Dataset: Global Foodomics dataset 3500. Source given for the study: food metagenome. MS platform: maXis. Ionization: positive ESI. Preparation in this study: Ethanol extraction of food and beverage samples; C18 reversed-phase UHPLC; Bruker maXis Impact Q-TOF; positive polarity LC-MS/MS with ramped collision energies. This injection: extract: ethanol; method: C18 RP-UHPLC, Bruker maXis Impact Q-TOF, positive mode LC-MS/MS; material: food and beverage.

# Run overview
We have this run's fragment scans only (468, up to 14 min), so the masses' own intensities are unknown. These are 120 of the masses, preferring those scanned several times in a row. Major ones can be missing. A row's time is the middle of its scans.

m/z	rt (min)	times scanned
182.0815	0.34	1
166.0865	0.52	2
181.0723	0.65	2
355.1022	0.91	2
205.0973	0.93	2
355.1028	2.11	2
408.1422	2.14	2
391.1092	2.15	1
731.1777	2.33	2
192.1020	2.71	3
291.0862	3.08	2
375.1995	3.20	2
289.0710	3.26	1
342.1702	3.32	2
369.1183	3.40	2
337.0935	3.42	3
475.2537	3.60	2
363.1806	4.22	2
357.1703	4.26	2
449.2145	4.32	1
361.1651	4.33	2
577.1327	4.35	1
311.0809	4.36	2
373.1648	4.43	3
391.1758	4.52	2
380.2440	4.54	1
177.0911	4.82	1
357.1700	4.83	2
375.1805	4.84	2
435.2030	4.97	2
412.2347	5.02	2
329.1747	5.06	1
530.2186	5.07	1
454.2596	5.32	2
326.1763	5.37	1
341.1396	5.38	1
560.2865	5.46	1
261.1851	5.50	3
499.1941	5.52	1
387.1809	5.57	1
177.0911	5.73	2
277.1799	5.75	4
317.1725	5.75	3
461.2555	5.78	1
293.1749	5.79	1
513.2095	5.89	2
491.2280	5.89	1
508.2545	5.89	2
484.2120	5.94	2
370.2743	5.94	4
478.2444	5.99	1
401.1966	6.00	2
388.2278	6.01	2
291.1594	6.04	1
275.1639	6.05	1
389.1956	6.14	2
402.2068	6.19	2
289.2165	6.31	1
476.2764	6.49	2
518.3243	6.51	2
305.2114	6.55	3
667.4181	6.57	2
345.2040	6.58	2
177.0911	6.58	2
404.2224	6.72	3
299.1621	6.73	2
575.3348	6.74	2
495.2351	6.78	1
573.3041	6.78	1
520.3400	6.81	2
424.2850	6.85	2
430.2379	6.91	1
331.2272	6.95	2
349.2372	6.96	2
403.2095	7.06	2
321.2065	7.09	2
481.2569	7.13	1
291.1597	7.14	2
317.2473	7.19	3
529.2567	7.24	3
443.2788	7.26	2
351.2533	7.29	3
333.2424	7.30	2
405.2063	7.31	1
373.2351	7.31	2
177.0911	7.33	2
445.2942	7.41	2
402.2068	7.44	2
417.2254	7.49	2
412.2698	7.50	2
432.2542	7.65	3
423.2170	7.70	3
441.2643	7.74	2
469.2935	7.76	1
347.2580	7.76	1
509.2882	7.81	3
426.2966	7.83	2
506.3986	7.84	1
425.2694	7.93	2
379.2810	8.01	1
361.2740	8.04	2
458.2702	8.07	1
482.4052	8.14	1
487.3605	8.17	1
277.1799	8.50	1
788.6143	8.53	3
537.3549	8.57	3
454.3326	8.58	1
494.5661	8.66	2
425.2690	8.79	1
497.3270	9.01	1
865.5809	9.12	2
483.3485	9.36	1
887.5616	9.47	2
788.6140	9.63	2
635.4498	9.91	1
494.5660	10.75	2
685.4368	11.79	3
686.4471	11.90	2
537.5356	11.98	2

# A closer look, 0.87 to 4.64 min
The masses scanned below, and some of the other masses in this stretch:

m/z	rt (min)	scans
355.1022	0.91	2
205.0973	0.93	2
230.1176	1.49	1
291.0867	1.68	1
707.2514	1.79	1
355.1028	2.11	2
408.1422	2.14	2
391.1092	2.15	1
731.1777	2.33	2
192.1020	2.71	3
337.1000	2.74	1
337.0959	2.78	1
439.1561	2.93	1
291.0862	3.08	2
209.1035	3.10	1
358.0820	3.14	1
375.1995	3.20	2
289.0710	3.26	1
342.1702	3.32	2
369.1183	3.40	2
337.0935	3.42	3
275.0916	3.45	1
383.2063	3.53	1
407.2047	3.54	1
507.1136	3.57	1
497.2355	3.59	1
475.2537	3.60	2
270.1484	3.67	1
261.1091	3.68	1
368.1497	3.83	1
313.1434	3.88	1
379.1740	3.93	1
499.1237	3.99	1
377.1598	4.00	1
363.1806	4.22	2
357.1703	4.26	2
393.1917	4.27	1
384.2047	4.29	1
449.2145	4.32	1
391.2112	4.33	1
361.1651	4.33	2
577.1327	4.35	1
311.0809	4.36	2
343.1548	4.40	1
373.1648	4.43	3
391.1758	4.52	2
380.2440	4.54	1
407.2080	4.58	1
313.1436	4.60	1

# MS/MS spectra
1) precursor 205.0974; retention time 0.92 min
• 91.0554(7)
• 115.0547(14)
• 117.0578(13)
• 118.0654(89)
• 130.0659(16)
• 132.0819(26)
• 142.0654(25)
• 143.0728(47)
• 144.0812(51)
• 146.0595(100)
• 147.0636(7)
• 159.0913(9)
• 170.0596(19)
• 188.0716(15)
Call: [M+H]+, C11H12N2O2, [nH]1cc(CC(N)C(=O)O)c2ccccc12, Tryptophan [level 2]. (Organoheterocyclic compounds / Indoles and derivatives).
Peaks:
188.0716 = C11H10NO2+ loss of NH3
170.0596 = C11H8NO+ loss of H2O + NH3
159.0913 = C10H11N2+ tryptophan immonium
146.0595 = C9H8NO+ loss of C2H5NO
144.0812 = C10H10N+ loss of CH3NO2
143.0728 = C10H9N+•
142.0654 = C10H8N+ loss of CH5NO2
132.0819 = C9H10N+ loss of C2H3NO2
130.0659 = C9H8N+ indolylmethyl (quinolinium)
118.0654 = C8H8N+ loss of C3H5NO2
117.0578 = C8H7N+•
115.0547 = C9H7+ loss of C2H6N2O2
91.0554 = C7H7+ loss of C4H6N2O2

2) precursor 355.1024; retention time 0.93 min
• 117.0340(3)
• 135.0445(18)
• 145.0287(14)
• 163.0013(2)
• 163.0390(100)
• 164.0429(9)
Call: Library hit: Chlorogenic Acid; C16H18O9; [M+H]+; O=C(C=Cc1ccc(O)c(O)c1)OC1CC(O)(C(=O)O)CC(O)C1O. Could also be Cryptochlorogenic acid (O=C(C=Cc1ccc(O)c(O)c1)OC1C(O)CC(O)(C(=O)O)CC1O). Class: Organooxygen compounds.
Peaks:
163.0390 = C9H7O3+ loss of C7H12O6
145.0287 = C9H5O2+
135.0445 = C8H7O2+
117.0340 = C8H5O+

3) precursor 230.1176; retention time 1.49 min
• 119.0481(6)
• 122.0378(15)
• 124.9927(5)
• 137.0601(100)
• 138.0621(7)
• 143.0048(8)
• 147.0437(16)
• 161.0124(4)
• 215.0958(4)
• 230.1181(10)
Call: Ion formula C14H16NO2+; adduct and structure open. Class: Phenols.
Peaks:
230.1181 = C14H16NO2+ precursor
147.0437 = C9H7O2+ loss of C5H9N

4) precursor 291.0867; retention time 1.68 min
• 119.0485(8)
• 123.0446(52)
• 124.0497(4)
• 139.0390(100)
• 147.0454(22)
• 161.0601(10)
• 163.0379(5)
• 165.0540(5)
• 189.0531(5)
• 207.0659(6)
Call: [M+H]+ of epicatechin (C15H14O6); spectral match. c1(O)cc(C2Oc3cc(O)cc(O)c3CC2O)ccc1O Could also be 3`,4,4`,5,7-Pentahydroxyflavan (Oc1cc(O)c2c(c1)OC(c1ccc(O)c(O)c1)CC2O). (Flavonoids).
Peaks:
207.0659 = C11H11O4+ loss of C4H4O2
165.0540 = C9H9O3+ loss of C6H6O3
161.0601 = C10H9O2+ loss of C5H6O4
139.0390 = C7H7O3+ loss of C8H8O3
123.0446 = C7H7O2+ loss of C8H8O4
119.0485 = C8H7O+ loss of C7H8O5

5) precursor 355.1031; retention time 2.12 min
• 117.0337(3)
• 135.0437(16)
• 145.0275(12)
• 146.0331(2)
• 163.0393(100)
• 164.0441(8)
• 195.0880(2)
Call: Putatively Chlorogenic Acid (C16H18O9, [M+H]+): O=C(C=Cc1ccc(O)c(O)c1)OC1CC(O)(C(=O)O)CC(O)C1O The spectrum does not separate it from Cryptochlorogenic acid (O=C(C=Cc1ccc(O)c(O)c1)OC1C(O)CC(O)(C(=O)O)CC1O). Belongs to Organic oxygen compounds / Organooxygen compounds.
Peaks:
163.0393 = C9H7O3+ loss of C7H12O6
135.0437 = C8H7O2+
117.0337 = C8H5O+

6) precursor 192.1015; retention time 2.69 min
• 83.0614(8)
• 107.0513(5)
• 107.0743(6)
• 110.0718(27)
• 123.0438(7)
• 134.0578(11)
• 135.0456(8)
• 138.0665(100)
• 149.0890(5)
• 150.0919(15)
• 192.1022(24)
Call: Ion formula C11H14NO2+; adduct and structure open. A better scan would help confirm this.

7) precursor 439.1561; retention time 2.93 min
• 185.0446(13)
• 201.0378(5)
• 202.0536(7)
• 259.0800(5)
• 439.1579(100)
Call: Likely formula C19H28O10 ([M+Na]+, ion C19H28NaO10+). A better scan would help confirm this.
Peaks:
439.1579 = C19H28NaO10+ precursor
259.0800 = C9H16NaO7+ loss of C10H12O3
201.0378 = C6H10NaO6+
185.0446 = C8H9O5+
Possible structures for C19H28O10 [M+Na]+ (probability):
COc1cc(C=CCO)ccc1OC(CO)COC1OC(CO)C(O)C(O)C1O (23%)
none of these (77%)

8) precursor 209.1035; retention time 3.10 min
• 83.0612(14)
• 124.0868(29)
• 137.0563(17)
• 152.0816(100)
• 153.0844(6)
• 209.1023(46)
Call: Tentatively 8-methylcaffeine, Cc1nc2c(c(=O)n(C)c(=O)n2C)n1C (C9H12N4O2, [M+H]+). Class: Imidazopyrimidines.
Peaks:
209.1023 = C9H13N4O2+ precursor
152.0816 = C7H10N3O+ loss of C2H3NO
124.0868 = C6H10N3+ loss of C3H3NO2
83.0612 = C4H7N2+ loss of C5H6N2O2
Possible structures for C9H12N4O2 [M+H]+ (probability):
8-methylcaffeine, Cc1nc2c(c(=O)n(C)c(=O)n2C)n1C (65%)
none of these (35%)

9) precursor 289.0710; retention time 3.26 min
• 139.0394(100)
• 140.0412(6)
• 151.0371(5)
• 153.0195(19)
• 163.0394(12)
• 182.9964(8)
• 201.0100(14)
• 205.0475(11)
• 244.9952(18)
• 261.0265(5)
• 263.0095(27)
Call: Likely formula C15H12O6 ([M+H]+, ion C15H13O6+). A better scan would help confirm this.
Peaks:
163.0394 = C9H7O3+ loss of C6H6O3
139.0394 = C7H7O3+ loss of C8H6O3
Possible structures (probability):
4-(5,7-dihydroxy-2H-chromen-3-yl)benzene-1,2,3-triol, Oc1cc(O)c2c(c1)OCC(c1ccc(O)c(O)c1O)=C2 as [M+H]+ (5%)
Oc1ccc2c(c1)OC1c3c(O)cc(O)cc3OC2C1O as [M+H]+ (4%)
Epigallocatechin, Oc1cc(O)c2c(c1)OC(c1cc(O)c(O)c(O)c1)C(O)C2 as [M+H-H2O]+ (3%)
2-(3,4-dihydroxyphenyl)-4H-chromene-4,5,7-triol, Oc1cc(O)c2c(c1)OC(c1ccc(O)c(O)c1)=CC2O as [M+H]+ (3%)
none of these (85%)

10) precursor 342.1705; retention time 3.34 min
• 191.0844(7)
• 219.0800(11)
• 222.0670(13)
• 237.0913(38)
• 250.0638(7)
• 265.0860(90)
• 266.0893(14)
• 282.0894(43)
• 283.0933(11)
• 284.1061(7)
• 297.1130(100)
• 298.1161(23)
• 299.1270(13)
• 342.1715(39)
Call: Ion formula C20H24NO4+; adduct and structure open. Class: Aporphines.
Peaks:
342.1715 = C20H24NO4+ precursor
297.1130 = C18H17O4+ loss of C2H7N
282.0894 = C17H14O4+•
265.0860 = C17H13O3+
237.0913 = C16H13O2+ loss of C4H11NO2
222.0670 = C15H10O2+•

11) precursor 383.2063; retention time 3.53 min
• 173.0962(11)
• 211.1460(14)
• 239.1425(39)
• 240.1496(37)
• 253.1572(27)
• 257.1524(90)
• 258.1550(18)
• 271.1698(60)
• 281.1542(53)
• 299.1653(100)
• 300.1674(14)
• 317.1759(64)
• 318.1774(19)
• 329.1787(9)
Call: Likely formula C20H30O7 ([M+H]+, ion C20H31O7+).
Peaks:
317.1759 = C19H25O4+
299.1653 = C19H23O3+
281.1542 = C19H21O2+
271.1698 = C18H23O2+
173.0962 = C12H13O+

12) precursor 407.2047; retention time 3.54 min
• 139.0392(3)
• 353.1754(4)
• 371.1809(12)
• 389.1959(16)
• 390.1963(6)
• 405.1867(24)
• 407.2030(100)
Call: Tentative composition C20H32NaO7+.

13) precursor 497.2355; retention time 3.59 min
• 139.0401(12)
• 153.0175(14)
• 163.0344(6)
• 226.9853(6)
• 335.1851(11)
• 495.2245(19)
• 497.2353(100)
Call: Ion formula C23H38NaO10+; adduct and structure open. This ion alone may not settle the call.

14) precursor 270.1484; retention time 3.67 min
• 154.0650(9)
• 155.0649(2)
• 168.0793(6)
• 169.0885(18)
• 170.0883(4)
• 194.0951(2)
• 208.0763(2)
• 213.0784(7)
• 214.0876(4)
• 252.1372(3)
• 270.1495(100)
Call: Neutral losses: H2O to 252.1372. Ranked ion formulas (unconfirmed): C17H20NO2+ 0.92. If right, neutral C17H19NO2, [M+H]+. If C17H20NO2+: assigned product ions: 214.0876 C13H12NO2+, 208.0763 C14H10NO+, 154.0650 C11H8N+. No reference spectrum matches.

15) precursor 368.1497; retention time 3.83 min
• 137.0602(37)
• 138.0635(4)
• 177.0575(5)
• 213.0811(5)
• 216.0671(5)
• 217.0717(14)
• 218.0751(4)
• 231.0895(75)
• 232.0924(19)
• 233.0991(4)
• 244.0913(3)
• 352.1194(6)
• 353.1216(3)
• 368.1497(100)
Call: Tentative composition C21H22NO5+. This ion alone may not settle the call.
Peaks:
368.1497 = C21H22NO5+ precursor
352.1194 = C20H18NO5+ loss of CH4
231.0895 = C13H13NO3+•

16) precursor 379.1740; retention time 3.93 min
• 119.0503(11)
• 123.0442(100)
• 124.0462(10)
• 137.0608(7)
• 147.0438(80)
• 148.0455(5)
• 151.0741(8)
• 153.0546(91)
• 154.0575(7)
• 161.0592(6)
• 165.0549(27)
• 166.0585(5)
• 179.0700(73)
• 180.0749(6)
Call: Tentative composition C20H27O7+.
Peaks:
179.0700 = C10H11O3+
165.0549 = C9H9O3+
161.0592 = C10H9O2+
153.0546 = C8H9O3+
147.0438 = C9H7O2+
123.0442 = C7H7O2+
119.0503 = C8H7O+

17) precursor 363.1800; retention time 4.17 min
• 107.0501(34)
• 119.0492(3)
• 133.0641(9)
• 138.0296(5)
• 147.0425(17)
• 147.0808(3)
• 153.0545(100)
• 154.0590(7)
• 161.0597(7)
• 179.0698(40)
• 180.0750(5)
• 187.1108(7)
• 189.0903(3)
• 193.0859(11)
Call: Tentatively COc1cc(CCC(O)CC(O)CCc2ccc(O)cc2)cc(O)c1O (C20H26O6, [M+H]+). Class: Diarylheptanoids.
Peaks:
193.0859 = C11H13O3+ loss of C9H14O3
179.0698 = C10H11O3+ loss of C10H16O3
161.0597 = C10H9O2+
153.0545 = C8H9O3+
133.0641 = C9H9O+
107.0501 = C7H7O+
Possible structures for C20H26O6 [M+H]+ (probability):
COc1cc(CCC(O)CC(O)CCc2ccc(O)cc2)cc(O)c1O (55%)
none of these (45%)

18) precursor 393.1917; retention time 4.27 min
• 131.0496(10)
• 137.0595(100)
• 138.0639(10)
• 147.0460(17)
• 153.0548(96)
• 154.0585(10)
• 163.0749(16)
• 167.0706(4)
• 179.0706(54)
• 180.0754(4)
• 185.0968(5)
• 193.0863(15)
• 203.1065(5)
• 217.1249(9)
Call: Tentatively COc1cc(CCC(O)CC(O)CCc2cc(O)c(O)c(OC)c2)ccc1O (C21H28O7, [M+H]+). Class: Diarylheptanoids.
Peaks:
203.1065 = C13H15O2+ loss of C8H14O5
193.0863 = C11H13O3+
185.0968 = C13H13O+
179.0706 = C10H11O3+
167.0706 = C9H11O3+
163.0749 = C10H11O2+
153.0548 = C8H9O3+
131.0496 = C9H7O+
Possible structures for C21H28O7 [M+H]+ (probability):
COc1cc(CCC(O)CC(O)CCc2cc(O)c(O)c(OC)c2)ccc1O (56%)
COc1ccc(CCC(O)CC(O)CCc2cc(O)c(O)c(OC)c2)cc1O (6%)
none of these (38%)

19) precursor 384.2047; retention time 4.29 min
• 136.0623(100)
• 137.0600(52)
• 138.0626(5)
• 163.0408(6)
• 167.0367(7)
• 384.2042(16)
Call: Fragments with one fitting formula: 136.0623 C5H6N5+. Formula: undetermined. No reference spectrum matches.

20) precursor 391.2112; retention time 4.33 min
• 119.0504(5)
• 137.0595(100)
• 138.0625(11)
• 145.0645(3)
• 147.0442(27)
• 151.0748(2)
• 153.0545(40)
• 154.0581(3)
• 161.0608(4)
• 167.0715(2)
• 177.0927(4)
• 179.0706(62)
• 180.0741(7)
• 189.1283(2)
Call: Likely formula C22H30O6 ([M+H]+, ion C22H31O6+).
Peaks:
179.0706 = C10H11O3+
161.0608 = C10H9O2+
153.0545 = C8H9O3+
147.0442 = C9H7O2+

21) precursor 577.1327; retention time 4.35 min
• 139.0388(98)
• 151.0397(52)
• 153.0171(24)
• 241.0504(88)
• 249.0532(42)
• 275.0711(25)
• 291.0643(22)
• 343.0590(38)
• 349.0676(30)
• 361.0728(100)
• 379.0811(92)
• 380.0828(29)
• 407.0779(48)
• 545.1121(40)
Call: Tentative composition C30H25O12+.
Peaks:
407.0779 = C22H15O8+ loss of C8H10O4
379.0811 = C21H15O7+ loss of C9H10O5
275.0711 = C18H11O3+
241.0504 = C14H9O4+
151.0397 = C8H7O3+
139.0388 = C7H7O3+

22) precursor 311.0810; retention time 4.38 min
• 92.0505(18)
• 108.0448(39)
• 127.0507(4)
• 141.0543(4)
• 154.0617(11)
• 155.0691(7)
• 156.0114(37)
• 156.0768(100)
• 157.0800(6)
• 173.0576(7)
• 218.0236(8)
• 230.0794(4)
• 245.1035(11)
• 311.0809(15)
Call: [M+H]+ of C12H14N4O4S, probably Sulfadimethoxine, COc1cc(NS(=O)(=O)c2ccc(N)cc2)nc(OC)n1. Class: Benzene and substituted derivatives.
Peaks:
311.0809 = C12H15N4O4S+ precursor
245.1035 = C12H13N4O2+ loss of H2O2S
218.0236 = C6H8N3O4S+ loss of C6H7N
156.0768 = C6H10N3O2+ loss of C6H5NO2S
156.0114 = C6H6NO2S+ loss of C6H9N3O2
154.0617 = C6H8N3O2+ loss of C6H7NO2S
141.0543 = C7H9O3+ loss of C5H6N4OS
108.0448 = C6H6NO+
92.0505 = C6H6N+
Possible structures for C12H14N4O4S [M+H]+ (probability):
Sulfadimethoxine, COc1cc(NS(=O)(=O)c2ccc(N)cc2)nc(OC)n1 (79%)
sulphamoprine, COc1cc(OC)nc(NS(=O)(=O)c2ccc(N)cc2)n1 (9%)
Sulfadoxine, COc1ncnc(NS(=O)(=O)c2ccc(N)cc2)c1OC (5%)
none of these (7%)

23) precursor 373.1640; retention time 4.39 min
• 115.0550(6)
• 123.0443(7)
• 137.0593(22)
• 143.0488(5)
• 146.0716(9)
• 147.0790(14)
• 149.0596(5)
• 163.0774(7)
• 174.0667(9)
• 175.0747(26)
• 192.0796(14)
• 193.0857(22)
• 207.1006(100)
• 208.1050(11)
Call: Ion formula C21H25O6+; adduct and structure open. A better scan would help confirm this.

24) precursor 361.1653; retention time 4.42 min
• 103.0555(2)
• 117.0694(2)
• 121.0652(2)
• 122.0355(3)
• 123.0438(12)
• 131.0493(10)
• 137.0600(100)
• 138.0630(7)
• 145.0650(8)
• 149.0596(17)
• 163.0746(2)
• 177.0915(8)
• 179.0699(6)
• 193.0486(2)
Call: Likely formula C20H24O6 ([M+H]+, ion C20H25O6+).
Peaks:
179.0699 = C10H11O3+ loss of C10H14O3
177.0915 = C11H13O2+ loss of C9H12O4
149.0596 = C9H9O2+
145.0650 = C10H9O+
131.0493 = C9H7O+
123.0438 = C7H7O2+

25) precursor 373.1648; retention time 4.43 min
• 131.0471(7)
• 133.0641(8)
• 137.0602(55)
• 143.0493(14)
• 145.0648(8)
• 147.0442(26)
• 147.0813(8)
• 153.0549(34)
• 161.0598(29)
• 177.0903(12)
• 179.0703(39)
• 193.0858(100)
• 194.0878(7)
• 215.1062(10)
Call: Tentatively COc1cc(CCC(=O)CC(O)CCc2cc(O)c(O)c(OC)c2)ccc1O (C21H26O7, [M+H-H2O]+). Class: Diarylheptanoids.
Peaks:
215.1062 = C14H15O2+ loss of C7H10O4
193.0858 = C11H13O3+ loss of C10H12O3
179.0703 = C10H11O3+ loss of C11H14O3
161.0598 = C10H9O2+
153.0549 = C8H9O3+
147.0813 = C10H11O+
147.0442 = C9H7O2+
145.0648 = C10H9O+
143.0493 = C10H7O+
133.0641 = C9H9O+
Possible structures for C21H26O7 [M+H-H2O]+ (probability):
COc1cc(CCC(=O)CC(O)CCc2cc(O)c(O)c(OC)c2)ccc1O (52%)
none of these (48%)

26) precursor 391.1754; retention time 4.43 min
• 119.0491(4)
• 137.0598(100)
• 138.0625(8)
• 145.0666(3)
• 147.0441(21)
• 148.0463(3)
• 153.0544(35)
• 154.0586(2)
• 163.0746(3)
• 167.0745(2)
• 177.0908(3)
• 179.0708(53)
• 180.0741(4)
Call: Tentatively COc1cc(CCC(=O)CC(O)CCc2cc(O)c(O)c(OC)c2)ccc1O (C21H26O7, [M+H]+). Class: Diarylheptanoids.
Peaks:
179.0708 = C10H11O3+
153.0544 = C8H9O3+
147.0441 = C9H7O2+
Possible structures for C21H26O7 [M+H]+ (probability):
COc1cc(CCC(=O)CC(O)CCc2cc(O)c(O)c(OC)c2)ccc1O (62%)
COc1cc(CCC(=O)CC(O)CCc2ccc(O)c(OCO)c2)ccc1O (4%)
none of these (34%)

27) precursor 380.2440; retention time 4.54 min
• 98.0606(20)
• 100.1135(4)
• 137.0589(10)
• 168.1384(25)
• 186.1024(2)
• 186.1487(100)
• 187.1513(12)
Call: Fragments with one fitting formula: 168.1384 C10H18NO+, 98.0606 C5H8NO+. Ranked ion formulas (unconfirmed): C21H34NO5+ 0.49. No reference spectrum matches.

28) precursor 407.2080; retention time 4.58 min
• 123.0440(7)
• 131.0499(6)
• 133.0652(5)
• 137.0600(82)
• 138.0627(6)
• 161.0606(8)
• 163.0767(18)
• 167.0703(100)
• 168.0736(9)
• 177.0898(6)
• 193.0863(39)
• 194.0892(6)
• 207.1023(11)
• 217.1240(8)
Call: Tentatively COc1cc(CCC(O)CC(O)CCc2cc(OC)c(O)c(OC)c2)ccc1O (C22H30O7, [M+H]+). Class: Diarylheptanoids.
Peaks:
207.1023 = C12H15O3+
193.0863 = C11H13O3+
167.0703 = C9H11O3+
161.0606 = C10H9O2+
133.0652 = C9H9O+
131.0499 = C9H7O+
123.0440 = C7H7O2+
Possible structures for C22H30O7 [M+H]+ (probability):
COc1cc(CCC(O)CC(O)CCc2cc(OC)c(O)c(OC)c2)ccc1O (65%)
none of these (35%)

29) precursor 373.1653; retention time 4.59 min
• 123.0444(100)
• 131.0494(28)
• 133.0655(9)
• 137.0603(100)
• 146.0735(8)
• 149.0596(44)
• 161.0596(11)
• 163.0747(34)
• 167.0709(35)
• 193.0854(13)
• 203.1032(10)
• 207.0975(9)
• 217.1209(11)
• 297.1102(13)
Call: Likely formula C21H24O6 ([M+H]+, ion C21H25O6+).
Peaks:
193.0854 = C11H13O3+ loss of C10H12O3
167.0709 = C9H11O3+
163.0747 = C10H11O2+
161.0596 = C10H9O2+
149.0596 = C9H9O2+
133.0655 = C9H9O+
131.0494 = C9H7O+
123.0444 = C7H7O2+

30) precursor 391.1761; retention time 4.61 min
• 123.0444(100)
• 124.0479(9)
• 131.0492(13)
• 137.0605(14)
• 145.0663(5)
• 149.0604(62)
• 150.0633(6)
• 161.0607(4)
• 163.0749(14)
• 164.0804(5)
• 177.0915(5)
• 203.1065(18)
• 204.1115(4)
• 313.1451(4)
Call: Tentatively CC(=O)OC(CCc1ccc(O)c(O)c1)CC(O)CCc1ccc(O)c(O)c1 (C21H26O7, [M+H]+). Class: Diarylheptanoids.
Peaks:
203.1065 = C13H15O2+ loss of C8H12O5
177.0915 = C11H13O2+
163.0749 = C10H11O2+
161.0607 = C10H9O2+
149.0604 = C9H9O2+
131.0492 = C9H7O+
123.0444 = C7H7O2+
Possible structures for C21H26O7 [M+H]+ (probability):
CC(=O)OC(CCc1ccc(O)c(O)c1)CC(O)CCc1ccc(O)c(O)c1 (61%)
none of these (39%)

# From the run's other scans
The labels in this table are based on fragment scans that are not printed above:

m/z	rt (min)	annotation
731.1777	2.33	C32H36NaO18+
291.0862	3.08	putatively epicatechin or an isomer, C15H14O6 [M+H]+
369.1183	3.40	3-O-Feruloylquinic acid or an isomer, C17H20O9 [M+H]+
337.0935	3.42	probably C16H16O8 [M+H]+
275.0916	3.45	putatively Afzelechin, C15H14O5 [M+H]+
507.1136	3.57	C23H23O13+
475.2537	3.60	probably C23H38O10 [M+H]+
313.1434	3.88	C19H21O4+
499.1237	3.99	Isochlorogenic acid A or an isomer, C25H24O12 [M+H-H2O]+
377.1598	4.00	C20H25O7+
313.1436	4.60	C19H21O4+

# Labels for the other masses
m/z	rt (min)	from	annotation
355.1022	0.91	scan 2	putatively Chlorogenic Acid or an isomer, C16H18O9 [M+H]+
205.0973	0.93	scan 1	putatively Tryptophan, C11H12N2O2 [M+H]+
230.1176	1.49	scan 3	C14H16NO2+
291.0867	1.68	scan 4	putatively epicatechin or an isomer, C15H14O6 [M+H]+
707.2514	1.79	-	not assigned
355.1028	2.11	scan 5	putatively Chlorogenic Acid or an isomer, C16H18O9 [M+H]+
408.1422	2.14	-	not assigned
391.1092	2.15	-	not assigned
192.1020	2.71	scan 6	probably C11H14NO2+
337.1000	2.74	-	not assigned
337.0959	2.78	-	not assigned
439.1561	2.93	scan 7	probably C19H28O10 [M+Na]+
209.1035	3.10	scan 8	tentatively 8-methylcaffeine, C9H12N4O2 [M+H]+
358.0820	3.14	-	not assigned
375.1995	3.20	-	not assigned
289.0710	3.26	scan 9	probably C15H12O6 [M+H]+
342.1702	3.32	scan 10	C20H24NO4+
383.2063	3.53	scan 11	probably C20H30O7 [M+H]+
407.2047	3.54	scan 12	tentatively C20H32NaO7+
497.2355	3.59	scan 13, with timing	probably [M+Na]+ of the molecule that gives 475.2537 (C23H38O10)
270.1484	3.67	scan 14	not assigned
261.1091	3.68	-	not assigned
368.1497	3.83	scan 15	tentatively C21H22NO5+
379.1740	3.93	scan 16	tentatively C20H27O7+
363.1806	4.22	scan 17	tentatively COc1cc(CCC(O)CC(O)CCc2ccc(O)cc2)cc(O)c1O, C20H26O6 [M+H]+
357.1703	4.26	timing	probably [M+H-2H2O]+ of the molecule that gives 393.1917 (tentatively COc1cc(CCC(O)CC(O)CCc2cc(O)c(O)c(OC)c2)ccc1O)
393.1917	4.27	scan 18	tentatively COc1cc(CCC(O)CC(O)CCc2cc(O)c(O)c(OC)c2)ccc1O, C21H28O7 [M+H]+
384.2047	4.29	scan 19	not assigned
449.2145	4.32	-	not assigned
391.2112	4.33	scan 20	probably C22H30O6 [M+H]+
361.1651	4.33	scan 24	probably C20H24O6 [M+H]+
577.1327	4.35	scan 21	tentatively C30H25O12+
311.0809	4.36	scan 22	likely Sulfadimethoxine, C12H14N4O4S [M+H]+, often an added standard
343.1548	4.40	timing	probably [M+H-H2O]+ of the molecule that gives 361.1651 (C20H24O6)
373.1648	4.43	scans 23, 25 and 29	tentatively COc1cc(CCC(=O)CC(O)CCc2cc(O)c(O)c(OC)c2)ccc1O, C21H26O7 [M+H-H2O]+
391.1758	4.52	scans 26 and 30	tentatively COc1cc(CCC(=O)CC(O)CCc2cc(O)c(O)c(OC)c2)ccc1O, C21H26O7 [M+H]+
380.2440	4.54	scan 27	not assigned
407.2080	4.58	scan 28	tentatively COc1cc(CCC(O)CC(O)CCc2cc(OC)c(O)c(OC)c2)ccc1O, C22H30O7 [M+H]+

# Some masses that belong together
- At 3.60 min, 2 masses probably come from one molecule, C23H38O10: 475.2537 [M+H]+ and 497.2355 [M+Na]+.
- At 4.27 min, 2 masses probably come from one molecule, tentatively COc1cc(CCC(O)CC(O)CCc2cc(O)c(O)c(OC)c2)ccc1O (C21H28O7): 393.1917 [M+H]+ and 357.1703 [M+H-2H2O]+.
- At 4.33 min, 2 masses probably come from one molecule, C20H24O6: 361.1651 [M+H]+ and 343.1548 [M+H-H2O]+.